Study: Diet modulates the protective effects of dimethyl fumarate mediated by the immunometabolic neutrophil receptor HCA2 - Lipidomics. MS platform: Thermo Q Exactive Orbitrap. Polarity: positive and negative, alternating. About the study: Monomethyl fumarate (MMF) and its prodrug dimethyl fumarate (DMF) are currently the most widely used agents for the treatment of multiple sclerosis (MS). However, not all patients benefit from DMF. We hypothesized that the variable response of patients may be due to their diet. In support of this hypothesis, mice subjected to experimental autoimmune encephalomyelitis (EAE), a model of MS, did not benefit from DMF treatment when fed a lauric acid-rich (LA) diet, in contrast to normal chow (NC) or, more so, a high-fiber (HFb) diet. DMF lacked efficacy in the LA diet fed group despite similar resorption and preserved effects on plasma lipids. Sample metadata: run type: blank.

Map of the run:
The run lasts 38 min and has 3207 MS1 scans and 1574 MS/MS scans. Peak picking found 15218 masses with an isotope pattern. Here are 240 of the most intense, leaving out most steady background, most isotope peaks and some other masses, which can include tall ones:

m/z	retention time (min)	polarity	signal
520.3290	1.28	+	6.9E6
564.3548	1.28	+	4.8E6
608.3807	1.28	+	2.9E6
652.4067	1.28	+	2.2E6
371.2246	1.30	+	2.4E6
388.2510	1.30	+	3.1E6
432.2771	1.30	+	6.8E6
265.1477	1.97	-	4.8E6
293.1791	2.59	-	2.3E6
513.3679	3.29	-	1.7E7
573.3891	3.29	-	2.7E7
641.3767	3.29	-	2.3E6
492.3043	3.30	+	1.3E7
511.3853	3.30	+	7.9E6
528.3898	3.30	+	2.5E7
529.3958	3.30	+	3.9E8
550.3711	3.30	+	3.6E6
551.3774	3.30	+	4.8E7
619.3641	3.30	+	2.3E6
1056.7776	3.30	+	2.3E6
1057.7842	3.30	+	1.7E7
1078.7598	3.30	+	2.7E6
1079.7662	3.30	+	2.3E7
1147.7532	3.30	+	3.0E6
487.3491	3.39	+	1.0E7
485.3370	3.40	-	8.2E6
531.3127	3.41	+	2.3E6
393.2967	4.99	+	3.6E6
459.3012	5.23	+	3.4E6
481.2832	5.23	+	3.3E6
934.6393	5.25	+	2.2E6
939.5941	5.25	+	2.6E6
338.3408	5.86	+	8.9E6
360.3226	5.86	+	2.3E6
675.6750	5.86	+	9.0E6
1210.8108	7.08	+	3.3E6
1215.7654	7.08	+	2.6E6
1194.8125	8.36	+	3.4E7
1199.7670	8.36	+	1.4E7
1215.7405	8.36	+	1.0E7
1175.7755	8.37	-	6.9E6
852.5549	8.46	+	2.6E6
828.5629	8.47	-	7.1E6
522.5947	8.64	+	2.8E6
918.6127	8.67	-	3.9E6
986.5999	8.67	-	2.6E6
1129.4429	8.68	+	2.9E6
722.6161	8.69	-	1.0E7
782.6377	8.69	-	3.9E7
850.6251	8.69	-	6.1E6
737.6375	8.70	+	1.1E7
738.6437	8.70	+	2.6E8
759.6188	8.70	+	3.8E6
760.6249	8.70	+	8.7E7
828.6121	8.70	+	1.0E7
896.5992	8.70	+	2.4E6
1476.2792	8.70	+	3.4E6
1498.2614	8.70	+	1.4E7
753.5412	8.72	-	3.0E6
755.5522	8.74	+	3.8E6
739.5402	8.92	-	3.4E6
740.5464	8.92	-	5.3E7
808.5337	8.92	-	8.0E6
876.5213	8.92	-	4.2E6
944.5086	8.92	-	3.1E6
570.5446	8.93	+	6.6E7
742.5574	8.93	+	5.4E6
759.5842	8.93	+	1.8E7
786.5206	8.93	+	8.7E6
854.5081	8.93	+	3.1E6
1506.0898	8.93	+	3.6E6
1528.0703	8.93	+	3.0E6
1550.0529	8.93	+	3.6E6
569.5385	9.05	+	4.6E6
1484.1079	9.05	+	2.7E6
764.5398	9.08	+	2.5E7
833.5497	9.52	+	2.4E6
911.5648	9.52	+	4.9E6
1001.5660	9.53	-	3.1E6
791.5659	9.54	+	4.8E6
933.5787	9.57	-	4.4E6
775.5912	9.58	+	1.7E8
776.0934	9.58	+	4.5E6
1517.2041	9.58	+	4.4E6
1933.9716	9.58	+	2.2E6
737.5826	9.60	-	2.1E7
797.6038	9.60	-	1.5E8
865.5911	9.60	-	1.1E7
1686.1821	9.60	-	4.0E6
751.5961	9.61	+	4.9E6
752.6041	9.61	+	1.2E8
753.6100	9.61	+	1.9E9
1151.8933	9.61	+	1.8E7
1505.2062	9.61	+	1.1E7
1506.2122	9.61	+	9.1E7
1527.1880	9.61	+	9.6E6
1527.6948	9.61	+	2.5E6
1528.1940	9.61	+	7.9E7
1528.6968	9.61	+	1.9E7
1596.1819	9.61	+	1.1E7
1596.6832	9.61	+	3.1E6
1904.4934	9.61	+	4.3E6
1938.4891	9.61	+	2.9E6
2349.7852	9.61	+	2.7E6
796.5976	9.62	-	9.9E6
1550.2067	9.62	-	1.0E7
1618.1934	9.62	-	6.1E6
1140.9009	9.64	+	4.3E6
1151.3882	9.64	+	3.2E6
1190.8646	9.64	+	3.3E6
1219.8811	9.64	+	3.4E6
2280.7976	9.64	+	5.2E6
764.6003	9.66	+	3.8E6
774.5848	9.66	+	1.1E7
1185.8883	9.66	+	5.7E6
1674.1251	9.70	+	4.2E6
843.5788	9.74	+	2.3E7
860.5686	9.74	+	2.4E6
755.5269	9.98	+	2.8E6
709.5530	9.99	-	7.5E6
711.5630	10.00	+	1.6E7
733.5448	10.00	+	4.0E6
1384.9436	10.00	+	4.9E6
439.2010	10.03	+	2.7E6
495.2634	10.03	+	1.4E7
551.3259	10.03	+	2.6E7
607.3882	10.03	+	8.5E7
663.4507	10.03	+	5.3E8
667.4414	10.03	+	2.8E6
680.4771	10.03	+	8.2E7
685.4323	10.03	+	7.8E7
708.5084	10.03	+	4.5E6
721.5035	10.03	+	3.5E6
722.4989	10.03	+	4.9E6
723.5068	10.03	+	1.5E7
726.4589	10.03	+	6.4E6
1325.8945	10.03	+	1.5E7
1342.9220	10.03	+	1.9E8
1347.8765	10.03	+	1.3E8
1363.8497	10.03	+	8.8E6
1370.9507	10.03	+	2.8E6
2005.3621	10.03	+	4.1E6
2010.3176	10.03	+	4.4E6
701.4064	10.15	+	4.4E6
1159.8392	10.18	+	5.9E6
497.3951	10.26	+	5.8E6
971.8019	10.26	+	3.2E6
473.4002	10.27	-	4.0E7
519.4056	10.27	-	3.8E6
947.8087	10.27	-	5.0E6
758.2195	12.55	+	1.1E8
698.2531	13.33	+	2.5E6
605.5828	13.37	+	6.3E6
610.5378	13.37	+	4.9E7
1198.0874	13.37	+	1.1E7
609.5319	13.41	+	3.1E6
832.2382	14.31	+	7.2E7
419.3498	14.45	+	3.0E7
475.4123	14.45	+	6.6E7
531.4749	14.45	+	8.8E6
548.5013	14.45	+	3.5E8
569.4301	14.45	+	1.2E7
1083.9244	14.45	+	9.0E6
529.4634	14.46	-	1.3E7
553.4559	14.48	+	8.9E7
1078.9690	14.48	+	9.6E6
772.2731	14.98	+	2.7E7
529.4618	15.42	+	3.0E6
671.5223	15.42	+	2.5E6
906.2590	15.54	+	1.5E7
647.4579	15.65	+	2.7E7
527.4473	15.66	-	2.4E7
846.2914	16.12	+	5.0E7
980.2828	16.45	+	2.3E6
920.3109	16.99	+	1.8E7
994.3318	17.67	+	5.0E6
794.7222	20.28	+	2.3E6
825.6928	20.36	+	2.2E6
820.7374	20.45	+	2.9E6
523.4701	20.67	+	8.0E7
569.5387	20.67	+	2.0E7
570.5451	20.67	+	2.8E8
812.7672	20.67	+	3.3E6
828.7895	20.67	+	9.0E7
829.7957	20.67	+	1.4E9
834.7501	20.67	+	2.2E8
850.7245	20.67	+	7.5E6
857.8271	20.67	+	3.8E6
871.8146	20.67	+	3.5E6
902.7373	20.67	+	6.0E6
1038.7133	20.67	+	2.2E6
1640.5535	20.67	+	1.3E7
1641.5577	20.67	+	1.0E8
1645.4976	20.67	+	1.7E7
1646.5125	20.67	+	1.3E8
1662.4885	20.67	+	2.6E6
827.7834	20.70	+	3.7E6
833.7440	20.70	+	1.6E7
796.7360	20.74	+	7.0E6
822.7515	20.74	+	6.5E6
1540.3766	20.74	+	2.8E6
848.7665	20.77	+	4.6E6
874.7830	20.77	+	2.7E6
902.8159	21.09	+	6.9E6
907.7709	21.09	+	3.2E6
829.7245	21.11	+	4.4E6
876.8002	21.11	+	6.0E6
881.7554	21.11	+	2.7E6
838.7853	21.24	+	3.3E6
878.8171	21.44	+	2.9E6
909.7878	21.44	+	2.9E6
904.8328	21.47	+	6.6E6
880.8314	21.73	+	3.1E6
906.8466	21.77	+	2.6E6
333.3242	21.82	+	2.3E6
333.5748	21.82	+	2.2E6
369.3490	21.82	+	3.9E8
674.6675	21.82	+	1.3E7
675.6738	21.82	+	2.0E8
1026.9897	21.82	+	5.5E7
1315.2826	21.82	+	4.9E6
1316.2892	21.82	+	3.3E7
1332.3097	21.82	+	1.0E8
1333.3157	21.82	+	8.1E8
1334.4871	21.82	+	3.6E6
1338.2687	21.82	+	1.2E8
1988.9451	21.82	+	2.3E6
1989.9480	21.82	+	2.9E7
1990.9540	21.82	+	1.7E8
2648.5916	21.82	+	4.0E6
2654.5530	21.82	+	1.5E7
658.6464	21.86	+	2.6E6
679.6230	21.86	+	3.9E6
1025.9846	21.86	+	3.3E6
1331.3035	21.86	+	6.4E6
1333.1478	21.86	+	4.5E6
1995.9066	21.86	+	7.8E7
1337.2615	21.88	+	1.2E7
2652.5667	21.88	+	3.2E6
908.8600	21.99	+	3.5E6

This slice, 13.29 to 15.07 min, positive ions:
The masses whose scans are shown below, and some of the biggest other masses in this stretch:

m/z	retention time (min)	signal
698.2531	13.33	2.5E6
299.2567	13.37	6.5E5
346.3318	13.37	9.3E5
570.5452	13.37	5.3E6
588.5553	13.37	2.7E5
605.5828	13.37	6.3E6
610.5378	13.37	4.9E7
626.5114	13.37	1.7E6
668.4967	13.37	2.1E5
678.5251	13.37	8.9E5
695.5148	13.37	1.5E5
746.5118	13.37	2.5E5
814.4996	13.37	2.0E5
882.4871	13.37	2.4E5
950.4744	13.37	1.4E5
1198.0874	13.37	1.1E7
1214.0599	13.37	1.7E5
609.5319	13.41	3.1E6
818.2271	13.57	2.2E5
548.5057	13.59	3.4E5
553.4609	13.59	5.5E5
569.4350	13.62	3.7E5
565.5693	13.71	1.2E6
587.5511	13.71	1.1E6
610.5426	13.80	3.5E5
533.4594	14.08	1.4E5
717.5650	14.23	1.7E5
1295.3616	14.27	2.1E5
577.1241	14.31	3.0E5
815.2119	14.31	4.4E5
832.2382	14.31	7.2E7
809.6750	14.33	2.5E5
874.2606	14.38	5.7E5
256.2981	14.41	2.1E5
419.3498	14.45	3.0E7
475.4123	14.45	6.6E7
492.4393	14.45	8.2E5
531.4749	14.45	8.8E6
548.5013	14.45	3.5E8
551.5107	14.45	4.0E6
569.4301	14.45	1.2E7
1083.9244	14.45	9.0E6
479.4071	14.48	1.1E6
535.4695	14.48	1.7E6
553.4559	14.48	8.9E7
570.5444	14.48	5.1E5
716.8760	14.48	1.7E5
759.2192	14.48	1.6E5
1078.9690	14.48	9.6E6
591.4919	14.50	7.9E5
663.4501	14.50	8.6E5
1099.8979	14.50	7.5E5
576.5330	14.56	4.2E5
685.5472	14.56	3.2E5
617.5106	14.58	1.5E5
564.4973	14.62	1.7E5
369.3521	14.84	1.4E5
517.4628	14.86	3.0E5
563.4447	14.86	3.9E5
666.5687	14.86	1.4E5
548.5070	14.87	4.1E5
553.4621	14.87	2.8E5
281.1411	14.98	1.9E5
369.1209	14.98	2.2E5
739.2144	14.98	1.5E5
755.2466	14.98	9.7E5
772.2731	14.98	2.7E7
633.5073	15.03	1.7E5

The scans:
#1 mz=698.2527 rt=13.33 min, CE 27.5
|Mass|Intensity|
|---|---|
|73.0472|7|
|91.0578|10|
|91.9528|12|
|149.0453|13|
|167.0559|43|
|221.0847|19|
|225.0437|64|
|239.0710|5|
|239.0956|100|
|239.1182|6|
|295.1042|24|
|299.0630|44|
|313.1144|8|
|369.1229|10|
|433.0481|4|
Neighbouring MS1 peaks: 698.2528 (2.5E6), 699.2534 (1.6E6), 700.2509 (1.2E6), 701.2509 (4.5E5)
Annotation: Reads as siloxane background ion. Estimated probability 0.95.

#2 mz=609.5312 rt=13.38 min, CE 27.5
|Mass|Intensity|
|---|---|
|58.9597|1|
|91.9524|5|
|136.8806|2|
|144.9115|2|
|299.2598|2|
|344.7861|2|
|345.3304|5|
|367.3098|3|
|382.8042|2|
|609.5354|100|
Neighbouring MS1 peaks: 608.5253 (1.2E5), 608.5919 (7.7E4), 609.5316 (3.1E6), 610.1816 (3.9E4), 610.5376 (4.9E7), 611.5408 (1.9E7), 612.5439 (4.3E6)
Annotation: Reads as inorganic or metal-containing ion. Estimated probability 0.65.

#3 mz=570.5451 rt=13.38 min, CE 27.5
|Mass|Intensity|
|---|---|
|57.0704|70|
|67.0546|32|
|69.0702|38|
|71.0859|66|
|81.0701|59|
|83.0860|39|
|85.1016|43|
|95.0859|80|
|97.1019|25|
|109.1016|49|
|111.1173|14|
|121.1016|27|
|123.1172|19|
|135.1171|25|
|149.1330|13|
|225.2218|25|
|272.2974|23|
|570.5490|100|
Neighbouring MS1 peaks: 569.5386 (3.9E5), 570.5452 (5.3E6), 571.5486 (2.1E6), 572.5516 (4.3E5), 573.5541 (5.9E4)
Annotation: Ranked ion formulas (unconfirmed): C35H72NO4+, score 0.79. If C35H72NO4+: fragment formulas: 95.0859 C7H11+, 81.0701 C6H9+, 71.0859 C5H11+, 57.0704 C4H9+. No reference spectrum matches.

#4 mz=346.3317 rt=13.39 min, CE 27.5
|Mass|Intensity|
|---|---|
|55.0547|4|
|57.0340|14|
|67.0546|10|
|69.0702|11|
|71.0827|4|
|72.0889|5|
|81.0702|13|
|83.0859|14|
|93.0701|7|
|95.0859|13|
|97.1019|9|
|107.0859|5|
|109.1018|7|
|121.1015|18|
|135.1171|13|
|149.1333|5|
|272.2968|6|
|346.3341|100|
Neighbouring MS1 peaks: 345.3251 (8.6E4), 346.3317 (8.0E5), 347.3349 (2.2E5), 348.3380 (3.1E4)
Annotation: Ranked ion formulas (unconfirmed): C20H44NO3+, score 0.55. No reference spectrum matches.

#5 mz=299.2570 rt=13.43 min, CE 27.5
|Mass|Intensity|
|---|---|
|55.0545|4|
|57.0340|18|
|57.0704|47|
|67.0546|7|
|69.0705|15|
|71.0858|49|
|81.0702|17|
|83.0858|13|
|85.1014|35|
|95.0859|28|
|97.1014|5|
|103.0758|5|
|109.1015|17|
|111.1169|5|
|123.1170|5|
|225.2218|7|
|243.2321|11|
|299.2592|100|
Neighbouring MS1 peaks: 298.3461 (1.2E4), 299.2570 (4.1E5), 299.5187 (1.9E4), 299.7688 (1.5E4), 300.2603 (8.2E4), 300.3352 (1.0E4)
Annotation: Ion formula C18H35O3+; adduct and structure open. Estimated probability 1.00. Likely class: Glycerolipids.

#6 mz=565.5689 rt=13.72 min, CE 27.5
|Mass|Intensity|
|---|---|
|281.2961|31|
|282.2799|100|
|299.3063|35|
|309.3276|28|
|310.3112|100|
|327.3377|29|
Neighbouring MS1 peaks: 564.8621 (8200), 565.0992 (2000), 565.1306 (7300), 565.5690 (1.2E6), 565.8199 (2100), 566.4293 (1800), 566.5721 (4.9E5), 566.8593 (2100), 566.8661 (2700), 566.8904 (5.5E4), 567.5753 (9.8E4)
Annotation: Likely N-[2-(hexadecanoylamino)ethyl]octadecanamide, CCCCCCCCCCCCCCCCCC(=O)NCCNC(=O)CCCCCCCCCCCCCCC or a close isomer (C36H72N2O2, [M+H]+). Estimated probability 0.73. Likely class: Fatty Acyls.

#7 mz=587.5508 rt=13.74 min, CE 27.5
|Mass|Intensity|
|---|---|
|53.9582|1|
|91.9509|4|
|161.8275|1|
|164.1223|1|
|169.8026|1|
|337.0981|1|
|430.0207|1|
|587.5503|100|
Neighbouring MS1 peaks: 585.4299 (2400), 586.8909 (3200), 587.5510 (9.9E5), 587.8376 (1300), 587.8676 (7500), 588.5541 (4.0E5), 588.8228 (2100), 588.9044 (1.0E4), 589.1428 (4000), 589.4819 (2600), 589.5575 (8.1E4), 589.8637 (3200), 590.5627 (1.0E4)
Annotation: Elutes with scan 6, and the two masses fit one molecule, C36H72N2O2, as [M+H]+ there and [M+Na]+ here. So this ion is probably C36H72N2NaO2+.

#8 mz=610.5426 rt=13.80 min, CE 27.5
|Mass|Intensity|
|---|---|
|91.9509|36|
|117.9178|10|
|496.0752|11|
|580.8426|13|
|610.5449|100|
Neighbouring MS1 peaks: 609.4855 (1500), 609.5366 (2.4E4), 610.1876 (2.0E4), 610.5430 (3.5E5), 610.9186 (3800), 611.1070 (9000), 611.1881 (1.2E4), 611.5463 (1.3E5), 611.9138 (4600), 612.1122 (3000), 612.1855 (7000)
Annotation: Reads as inorganic or metal-containing ion. Estimated probability 0.65.

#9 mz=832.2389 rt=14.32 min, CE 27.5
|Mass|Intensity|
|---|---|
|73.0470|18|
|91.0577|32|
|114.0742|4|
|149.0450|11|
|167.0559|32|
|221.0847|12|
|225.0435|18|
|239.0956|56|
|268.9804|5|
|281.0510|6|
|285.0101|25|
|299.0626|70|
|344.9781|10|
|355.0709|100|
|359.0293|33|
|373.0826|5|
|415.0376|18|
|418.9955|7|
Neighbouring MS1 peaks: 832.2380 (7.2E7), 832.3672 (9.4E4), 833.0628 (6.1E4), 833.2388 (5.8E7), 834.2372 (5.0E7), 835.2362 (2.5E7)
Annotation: Reads as siloxane background ion. Estimated probability 0.95.

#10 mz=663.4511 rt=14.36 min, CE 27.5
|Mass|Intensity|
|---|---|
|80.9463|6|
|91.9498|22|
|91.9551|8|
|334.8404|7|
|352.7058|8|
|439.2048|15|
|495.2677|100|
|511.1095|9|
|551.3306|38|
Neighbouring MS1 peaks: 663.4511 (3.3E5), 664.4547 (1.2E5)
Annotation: Tentatively Tris(2,4-di-tert-butylphenyl)phosphate, CC(C)(C)c1ccc(OP(=O)(Oc2ccc(C(C)(C)C)cc2C(C)(C)C)Oc2ccc(C(C)(C)C)cc2C(C)(C)C)c(C(C)(C)C)c1 (C42H63O4P, [M+H]+). Estimated probability 0.68.
Candidates for C42H63O4P [M+H]+, with the chance of each: Tris(2,4-di-tert-butylphenyl)phosphate, CC(C)(C)c1ccc(OP(=O)(Oc2ccc(C(C)(C)C)cc2C(C)(C)C)Oc2ccc(C(C)(C)C)cc2C(C)(C)C)c(C(C)(C)C)c1, p=68%; tris(3,5-ditert-butylphenyl) phosphate, CC(C)(C)c1cc(OP(=O)(Oc2cc(C(C)(C)C)cc(C(C)(C)C)c2)Oc2cc(C(C)(C)C)cc(C(C)(C)C)c2)cc(C(C)(C)C)c1, p=7%; none of these, p=25%

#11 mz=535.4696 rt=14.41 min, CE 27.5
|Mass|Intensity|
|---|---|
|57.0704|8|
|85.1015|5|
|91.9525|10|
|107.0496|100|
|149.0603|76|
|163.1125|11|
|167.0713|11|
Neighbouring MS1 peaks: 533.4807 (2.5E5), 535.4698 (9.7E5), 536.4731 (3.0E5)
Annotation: Ranked ion formulas (unconfirmed): C34H63O4+, score 0.80. If C34H63O4+: assigned product ions: 167.0713 C9H11O3+, 163.1125 C11H15O+, 149.0603 C9H9O2+, 107.0496 C7H7O+. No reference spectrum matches.

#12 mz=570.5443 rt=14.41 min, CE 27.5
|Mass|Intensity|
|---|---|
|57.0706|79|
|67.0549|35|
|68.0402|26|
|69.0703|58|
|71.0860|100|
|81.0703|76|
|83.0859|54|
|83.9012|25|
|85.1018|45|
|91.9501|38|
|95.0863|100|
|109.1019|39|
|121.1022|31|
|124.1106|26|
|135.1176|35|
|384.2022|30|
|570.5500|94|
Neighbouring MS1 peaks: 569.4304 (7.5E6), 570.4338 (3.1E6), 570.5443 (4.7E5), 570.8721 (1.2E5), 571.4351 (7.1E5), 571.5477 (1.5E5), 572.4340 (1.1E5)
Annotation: No formula scored well. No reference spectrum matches. The spectrum may be mixed.

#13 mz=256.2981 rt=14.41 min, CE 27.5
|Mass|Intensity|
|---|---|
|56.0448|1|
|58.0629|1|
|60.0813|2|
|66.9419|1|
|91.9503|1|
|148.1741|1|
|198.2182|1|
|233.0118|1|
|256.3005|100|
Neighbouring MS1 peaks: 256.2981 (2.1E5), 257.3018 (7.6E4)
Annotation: Best ion formula, uncertain: C17H38N+.

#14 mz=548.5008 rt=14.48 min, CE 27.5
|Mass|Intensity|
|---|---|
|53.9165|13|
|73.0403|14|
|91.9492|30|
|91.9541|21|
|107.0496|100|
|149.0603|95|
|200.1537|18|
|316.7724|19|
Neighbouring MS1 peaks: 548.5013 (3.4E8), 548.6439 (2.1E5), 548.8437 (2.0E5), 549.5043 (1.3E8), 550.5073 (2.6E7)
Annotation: Fragments: 149.0603 C9H9O2+, 107.0496 C7H7O+. C35H66NO3+; most likely C35H62O3 as [M+NH4]+. No structure assigned. Estimated probability 0.95. Likely class: Fatty Acyls.
Candidates for C35H62O3 [M+NH4]+, with the chance of each: hexacosyl 3-(4-hydroxyphenyl)propanoate, CCCCCCCCCCCCCCCCCCCCCCCCCCOC(=O)CCc1ccc(O)cc1, p=23%; Irganox 1076, CCCCCCCCCCCCCCCCCCOC(=O)CCc1cc(C(C)(C)C)c(O)c(C(C)(C)C)c1, p=22%; none of these, p=55%

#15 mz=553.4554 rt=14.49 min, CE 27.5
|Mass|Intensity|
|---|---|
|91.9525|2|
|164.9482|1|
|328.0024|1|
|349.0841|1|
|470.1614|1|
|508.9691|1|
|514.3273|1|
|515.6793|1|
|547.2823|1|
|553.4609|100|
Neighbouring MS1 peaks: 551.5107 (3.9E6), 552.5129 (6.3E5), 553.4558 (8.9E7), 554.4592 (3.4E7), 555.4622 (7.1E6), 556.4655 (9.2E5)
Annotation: Comes out with scan 14, and together they fit one molecule, C35H62O3, as [M+NH4]+ there and [M+Na]+ here. The ion is then C35H62NaO3+.

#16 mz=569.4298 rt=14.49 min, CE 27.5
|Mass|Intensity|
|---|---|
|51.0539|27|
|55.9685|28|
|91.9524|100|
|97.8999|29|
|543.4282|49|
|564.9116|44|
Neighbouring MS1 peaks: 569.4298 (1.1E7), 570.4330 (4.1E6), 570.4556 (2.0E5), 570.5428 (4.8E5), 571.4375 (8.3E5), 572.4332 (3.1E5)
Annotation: Elutes with scan 14, and together they fit one molecule, C35H62O3, as [M+NH4]+ there and [M+K]+ here. So this ion is probably C35H62KO3+.

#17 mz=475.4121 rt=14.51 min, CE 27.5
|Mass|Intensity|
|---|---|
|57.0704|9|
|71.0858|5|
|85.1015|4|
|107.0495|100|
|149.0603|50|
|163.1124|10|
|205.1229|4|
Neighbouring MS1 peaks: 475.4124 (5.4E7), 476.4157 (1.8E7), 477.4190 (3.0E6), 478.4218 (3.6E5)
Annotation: Likely octadecyl 3-(3-tert-butyl-4-hydroxyphenyl)propanoate, CCCCCCCCCCCCCCCCCCOC(=O)CCc1ccc(O)c(C(C)(C)C)c1 or a close isomer (C31H54O3, [M+H]+). Estimated probability 0.71. Likely class: Fatty Acyls.

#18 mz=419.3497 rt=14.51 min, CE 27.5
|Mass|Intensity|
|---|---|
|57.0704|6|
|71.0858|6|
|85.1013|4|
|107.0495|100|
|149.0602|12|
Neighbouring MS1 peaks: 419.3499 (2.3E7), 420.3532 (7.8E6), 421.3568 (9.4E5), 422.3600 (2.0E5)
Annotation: Fragments: 149.0602 C9H9O2+, 107.0495 C7H7O+, 57.0704 C4H9+. C27H47O3+; most likely C27H46O3 as [M+H]+. No structure assigned. Estimated probability 0.97. Likely class: Fatty Acyls.
Candidates for C27H46O3 [M+H]+, with the chance of each: octadecyl 3-(4-hydroxyphenyl)propanoate, CCCCCCCCCCCCCCCCCCOC(=O)CCc1ccc(O)cc1, p=29%; none of these, p=71%

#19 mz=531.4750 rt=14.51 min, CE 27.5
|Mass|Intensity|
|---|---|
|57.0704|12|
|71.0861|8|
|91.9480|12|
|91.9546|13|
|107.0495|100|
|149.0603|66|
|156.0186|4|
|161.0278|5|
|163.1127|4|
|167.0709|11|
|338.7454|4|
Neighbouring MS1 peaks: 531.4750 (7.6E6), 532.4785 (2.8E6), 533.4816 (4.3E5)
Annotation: Appears at about the same time as scan 14, and the two masses fit one molecule, C35H62O3, as [M+NH4]+ there and [M+H]+ here. Likely Irganox 1076, CCCCCCCCCCCCCCCCCCOC(=O)CCc1cc(C(C)(C)C)c(O)c(C(C)(C)C)c1 or a close isomer (C35H62O3, [M+H]+). Estimated probability 0.75. Likely class: Fatty Acyls.

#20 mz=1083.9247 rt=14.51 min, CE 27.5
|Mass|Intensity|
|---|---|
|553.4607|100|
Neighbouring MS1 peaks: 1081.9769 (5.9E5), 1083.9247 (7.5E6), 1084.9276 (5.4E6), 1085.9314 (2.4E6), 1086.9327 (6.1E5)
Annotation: Appears at about the same time as scan 19, and together they fit one molecule, C35H62O3, as [M+H]+ there and [2M+Na]+ here. The ion is then C70H124NaO6+.

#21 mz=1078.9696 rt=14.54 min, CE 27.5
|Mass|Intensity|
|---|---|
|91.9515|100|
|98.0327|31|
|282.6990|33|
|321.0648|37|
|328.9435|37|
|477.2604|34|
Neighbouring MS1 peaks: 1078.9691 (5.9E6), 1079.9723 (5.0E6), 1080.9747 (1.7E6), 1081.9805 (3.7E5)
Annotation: Ion formula C70H128NO6+; adduct and structure open. Another ion of the same compound would help confirm this. Some main peaks are unassigned, so the spectrum may be mixed.

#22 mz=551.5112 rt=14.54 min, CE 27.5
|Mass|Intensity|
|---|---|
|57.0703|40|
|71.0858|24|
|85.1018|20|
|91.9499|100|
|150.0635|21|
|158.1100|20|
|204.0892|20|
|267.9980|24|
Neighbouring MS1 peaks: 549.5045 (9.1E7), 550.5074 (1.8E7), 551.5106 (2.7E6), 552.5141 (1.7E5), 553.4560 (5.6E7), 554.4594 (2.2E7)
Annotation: No formula scored well. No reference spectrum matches.

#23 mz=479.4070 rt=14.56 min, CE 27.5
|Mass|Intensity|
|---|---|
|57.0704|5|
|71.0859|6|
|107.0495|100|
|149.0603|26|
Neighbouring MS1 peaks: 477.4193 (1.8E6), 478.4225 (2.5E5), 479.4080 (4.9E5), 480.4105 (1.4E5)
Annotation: Ranked ion formulas (unconfirmed): C30H55O4+, score 0.70. The first would be C30H54O4 as [M+H]+. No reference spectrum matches.

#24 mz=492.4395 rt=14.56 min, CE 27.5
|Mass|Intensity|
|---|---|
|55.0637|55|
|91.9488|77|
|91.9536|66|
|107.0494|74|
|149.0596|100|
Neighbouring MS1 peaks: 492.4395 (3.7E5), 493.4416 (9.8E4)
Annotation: Elutes with scan 17, and together they fit one molecule, C31H54O3, as [M+H]+ there and [M+NH4]+ here. So this ion is probably C31H58NO3+.

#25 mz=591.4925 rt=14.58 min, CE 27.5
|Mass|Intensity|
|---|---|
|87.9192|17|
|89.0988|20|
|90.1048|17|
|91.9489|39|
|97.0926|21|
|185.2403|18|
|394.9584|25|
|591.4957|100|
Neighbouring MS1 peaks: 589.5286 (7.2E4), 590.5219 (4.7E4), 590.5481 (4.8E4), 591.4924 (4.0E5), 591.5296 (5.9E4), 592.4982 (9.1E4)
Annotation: Ion formula C35H68NaO5+; adduct and structure open. A better scan would help confirm this. Some main peaks are unassigned, so the spectrum may be mixed.

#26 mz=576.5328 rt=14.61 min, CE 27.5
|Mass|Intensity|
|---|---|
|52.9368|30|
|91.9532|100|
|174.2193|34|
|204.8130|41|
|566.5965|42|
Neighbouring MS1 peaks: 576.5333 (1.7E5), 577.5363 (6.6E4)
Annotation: Reads as inorganic or metal-containing ion. Estimated probability 0.65.

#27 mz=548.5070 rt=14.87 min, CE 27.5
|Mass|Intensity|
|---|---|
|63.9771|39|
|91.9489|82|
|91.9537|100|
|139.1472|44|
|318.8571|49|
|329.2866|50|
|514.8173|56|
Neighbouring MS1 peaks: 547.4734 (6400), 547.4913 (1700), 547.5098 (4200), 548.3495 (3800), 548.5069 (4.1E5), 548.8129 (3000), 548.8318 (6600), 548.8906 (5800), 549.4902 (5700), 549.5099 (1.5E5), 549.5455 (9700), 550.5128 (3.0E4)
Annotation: Reads as inorganic or metal-containing ion. Estimated probability 0.65.

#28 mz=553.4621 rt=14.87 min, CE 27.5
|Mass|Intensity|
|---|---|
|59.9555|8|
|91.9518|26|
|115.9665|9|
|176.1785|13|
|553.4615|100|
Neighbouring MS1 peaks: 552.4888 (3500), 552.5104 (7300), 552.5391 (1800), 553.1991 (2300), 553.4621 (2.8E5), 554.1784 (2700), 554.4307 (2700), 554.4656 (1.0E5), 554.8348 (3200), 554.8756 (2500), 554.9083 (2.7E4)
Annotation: Best ion formula, uncertain: C35H62NaO3+. Another ion of the same compound would help confirm this.

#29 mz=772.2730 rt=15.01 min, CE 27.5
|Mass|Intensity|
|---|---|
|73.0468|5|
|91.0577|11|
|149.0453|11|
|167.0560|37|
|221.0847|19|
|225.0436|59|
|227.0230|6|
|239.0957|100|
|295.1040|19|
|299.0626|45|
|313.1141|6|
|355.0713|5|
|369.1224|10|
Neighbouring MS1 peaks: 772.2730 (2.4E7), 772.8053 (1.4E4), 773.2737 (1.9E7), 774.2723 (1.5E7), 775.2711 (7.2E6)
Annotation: Reads as siloxane background ion. Estimated probability 0.95.

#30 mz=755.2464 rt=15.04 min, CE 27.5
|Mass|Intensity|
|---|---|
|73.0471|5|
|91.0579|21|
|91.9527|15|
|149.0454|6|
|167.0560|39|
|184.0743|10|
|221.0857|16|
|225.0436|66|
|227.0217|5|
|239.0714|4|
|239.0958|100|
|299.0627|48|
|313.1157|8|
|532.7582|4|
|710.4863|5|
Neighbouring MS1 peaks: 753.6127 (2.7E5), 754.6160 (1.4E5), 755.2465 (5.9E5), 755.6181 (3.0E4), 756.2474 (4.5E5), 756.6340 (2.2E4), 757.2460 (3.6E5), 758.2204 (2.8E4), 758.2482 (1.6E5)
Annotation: Reads as siloxane background ion. Estimated probability 0.95.

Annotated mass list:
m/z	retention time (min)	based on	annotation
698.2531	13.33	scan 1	probably a siloxane background ion
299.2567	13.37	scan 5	C18H35O3+
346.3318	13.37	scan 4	not assigned
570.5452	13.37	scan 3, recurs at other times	not assigned (perhaps background, or a peak's tail)
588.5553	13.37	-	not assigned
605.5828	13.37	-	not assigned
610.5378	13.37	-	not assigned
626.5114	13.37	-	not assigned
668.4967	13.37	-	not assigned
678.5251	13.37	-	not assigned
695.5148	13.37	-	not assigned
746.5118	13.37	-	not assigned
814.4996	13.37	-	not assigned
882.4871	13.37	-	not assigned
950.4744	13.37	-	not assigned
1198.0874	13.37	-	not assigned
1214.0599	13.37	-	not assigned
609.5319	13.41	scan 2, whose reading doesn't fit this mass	not assigned
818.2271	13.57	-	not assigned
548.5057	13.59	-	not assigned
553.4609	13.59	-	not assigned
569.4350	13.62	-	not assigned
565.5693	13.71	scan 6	likely N-[2-(hexadecanoylamino)ethyl]octadecanamide or an isomer, C36H72N2O2 [M+H]+, usually a lab contaminant
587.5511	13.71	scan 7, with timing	probably [M+Na]+ of the molecule that gives 565.5693 (likely N-[2-(hexadecanoylamino)ethyl]octadecanamide or an isomer), usually a lab contaminant
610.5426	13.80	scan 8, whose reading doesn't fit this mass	not assigned
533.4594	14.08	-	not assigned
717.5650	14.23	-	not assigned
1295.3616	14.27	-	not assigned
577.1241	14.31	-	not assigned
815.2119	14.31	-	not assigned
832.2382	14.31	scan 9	probably a siloxane background ion
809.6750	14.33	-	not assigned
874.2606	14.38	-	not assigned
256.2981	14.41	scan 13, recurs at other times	tentatively C17H38N+ (perhaps background, or a peak's tail)
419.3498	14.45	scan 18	probably C27H46O3 [M+H]+
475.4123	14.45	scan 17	likely octadecyl 3-(3-tert-butyl-4-hydroxyphenyl)propanoate or an isomer, C31H54O3 [M+H]+, usually a lab contaminant
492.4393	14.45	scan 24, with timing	probably [M+NH4]+ of the molecule that gives 475.4123 (C31H54O3), usually a lab contaminant
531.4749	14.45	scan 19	likely Irganox 1076 or an isomer, C35H62O3 [M+H]+, usually a lab contaminant
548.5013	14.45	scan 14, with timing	probably [M+NH4]+ of the molecule that gives 531.4749 (likely Irganox 1076 or an isomer), usually a lab contaminant
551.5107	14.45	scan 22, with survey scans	probably an isotope peak of 548.5013
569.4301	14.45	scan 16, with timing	probably [M+K]+ of the molecule that gives 531.4749 (likely Irganox 1076 or an isomer), usually a lab contaminant
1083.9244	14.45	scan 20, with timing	probably [2M+Na]+ of the molecule that gives 531.4749 (likely Irganox 1076 or an isomer), usually a lab contaminant
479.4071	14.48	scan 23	not assigned
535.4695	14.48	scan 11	not assigned
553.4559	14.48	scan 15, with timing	probably [M+Na]+ of the molecule that gives 531.4749 (likely Irganox 1076 or an isomer), usually a lab contaminant
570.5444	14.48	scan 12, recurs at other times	not assigned (perhaps background, or a peak's tail)
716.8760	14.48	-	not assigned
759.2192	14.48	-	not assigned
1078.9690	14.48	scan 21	probably C70H128NO6+ (the spectrum may be mixed), which with 1099.8979 fits [M+NH4]+ of C70H124O6
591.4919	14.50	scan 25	probably C35H68NaO5+ (the spectrum may be mixed)
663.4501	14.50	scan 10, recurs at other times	tentatively Tris(2,4-di-tert-butylphenyl)phosphate, C42H63O4P [M+H]+, usually a lab contaminant (perhaps background, or a peak's tail)
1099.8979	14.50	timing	probably [M+K]+ of the molecule that gives 1078.9690 (C70H124O6)
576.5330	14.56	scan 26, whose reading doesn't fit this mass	not assigned
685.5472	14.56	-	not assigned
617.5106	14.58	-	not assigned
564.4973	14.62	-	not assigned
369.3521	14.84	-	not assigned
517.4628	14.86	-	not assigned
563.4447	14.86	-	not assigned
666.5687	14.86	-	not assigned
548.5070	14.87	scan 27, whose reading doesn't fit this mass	not assigned
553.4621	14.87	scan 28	tentatively C35H62NaO3+
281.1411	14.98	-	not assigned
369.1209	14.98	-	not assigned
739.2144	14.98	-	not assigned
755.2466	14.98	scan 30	probably a siloxane background ion
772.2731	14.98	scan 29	probably a siloxane background ion
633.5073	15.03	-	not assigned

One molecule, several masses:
- At 13.71 min, 2 masses probably come from one molecule, likely N-[2-(hexadecanoylamino)ethyl]octadecanamide or an isomer (C36H72N2O2), usually a lab contaminant: 565.5693 [M+H]+ and 587.5511 [M+Na]+.
- At 14.45 min, 2 masses probably come from one molecule, likely octadecyl 3-(3-tert-butyl-4-hydroxyphenyl)propanoate or an isomer (C31H54O3), usually a lab contaminant: 475.4123 [M+H]+ and 492.4393 [M+NH4]+.
- At 14.45 min, 5 masses probably come from one molecule, likely Irganox 1076 or an isomer (C35H62O3), usually a lab contaminant: 531.4749 [M+H]+, 553.4559 [M+Na]+, 548.5013 [M+NH4]+, 569.4301 [M+K]+ and 1083.9244 [2M+Na]+.
- At 14.48 min, 2 masses probably come from one molecule, C70H124O6: 1078.9690 [M+NH4]+ and 1099.8979 [M+K]+.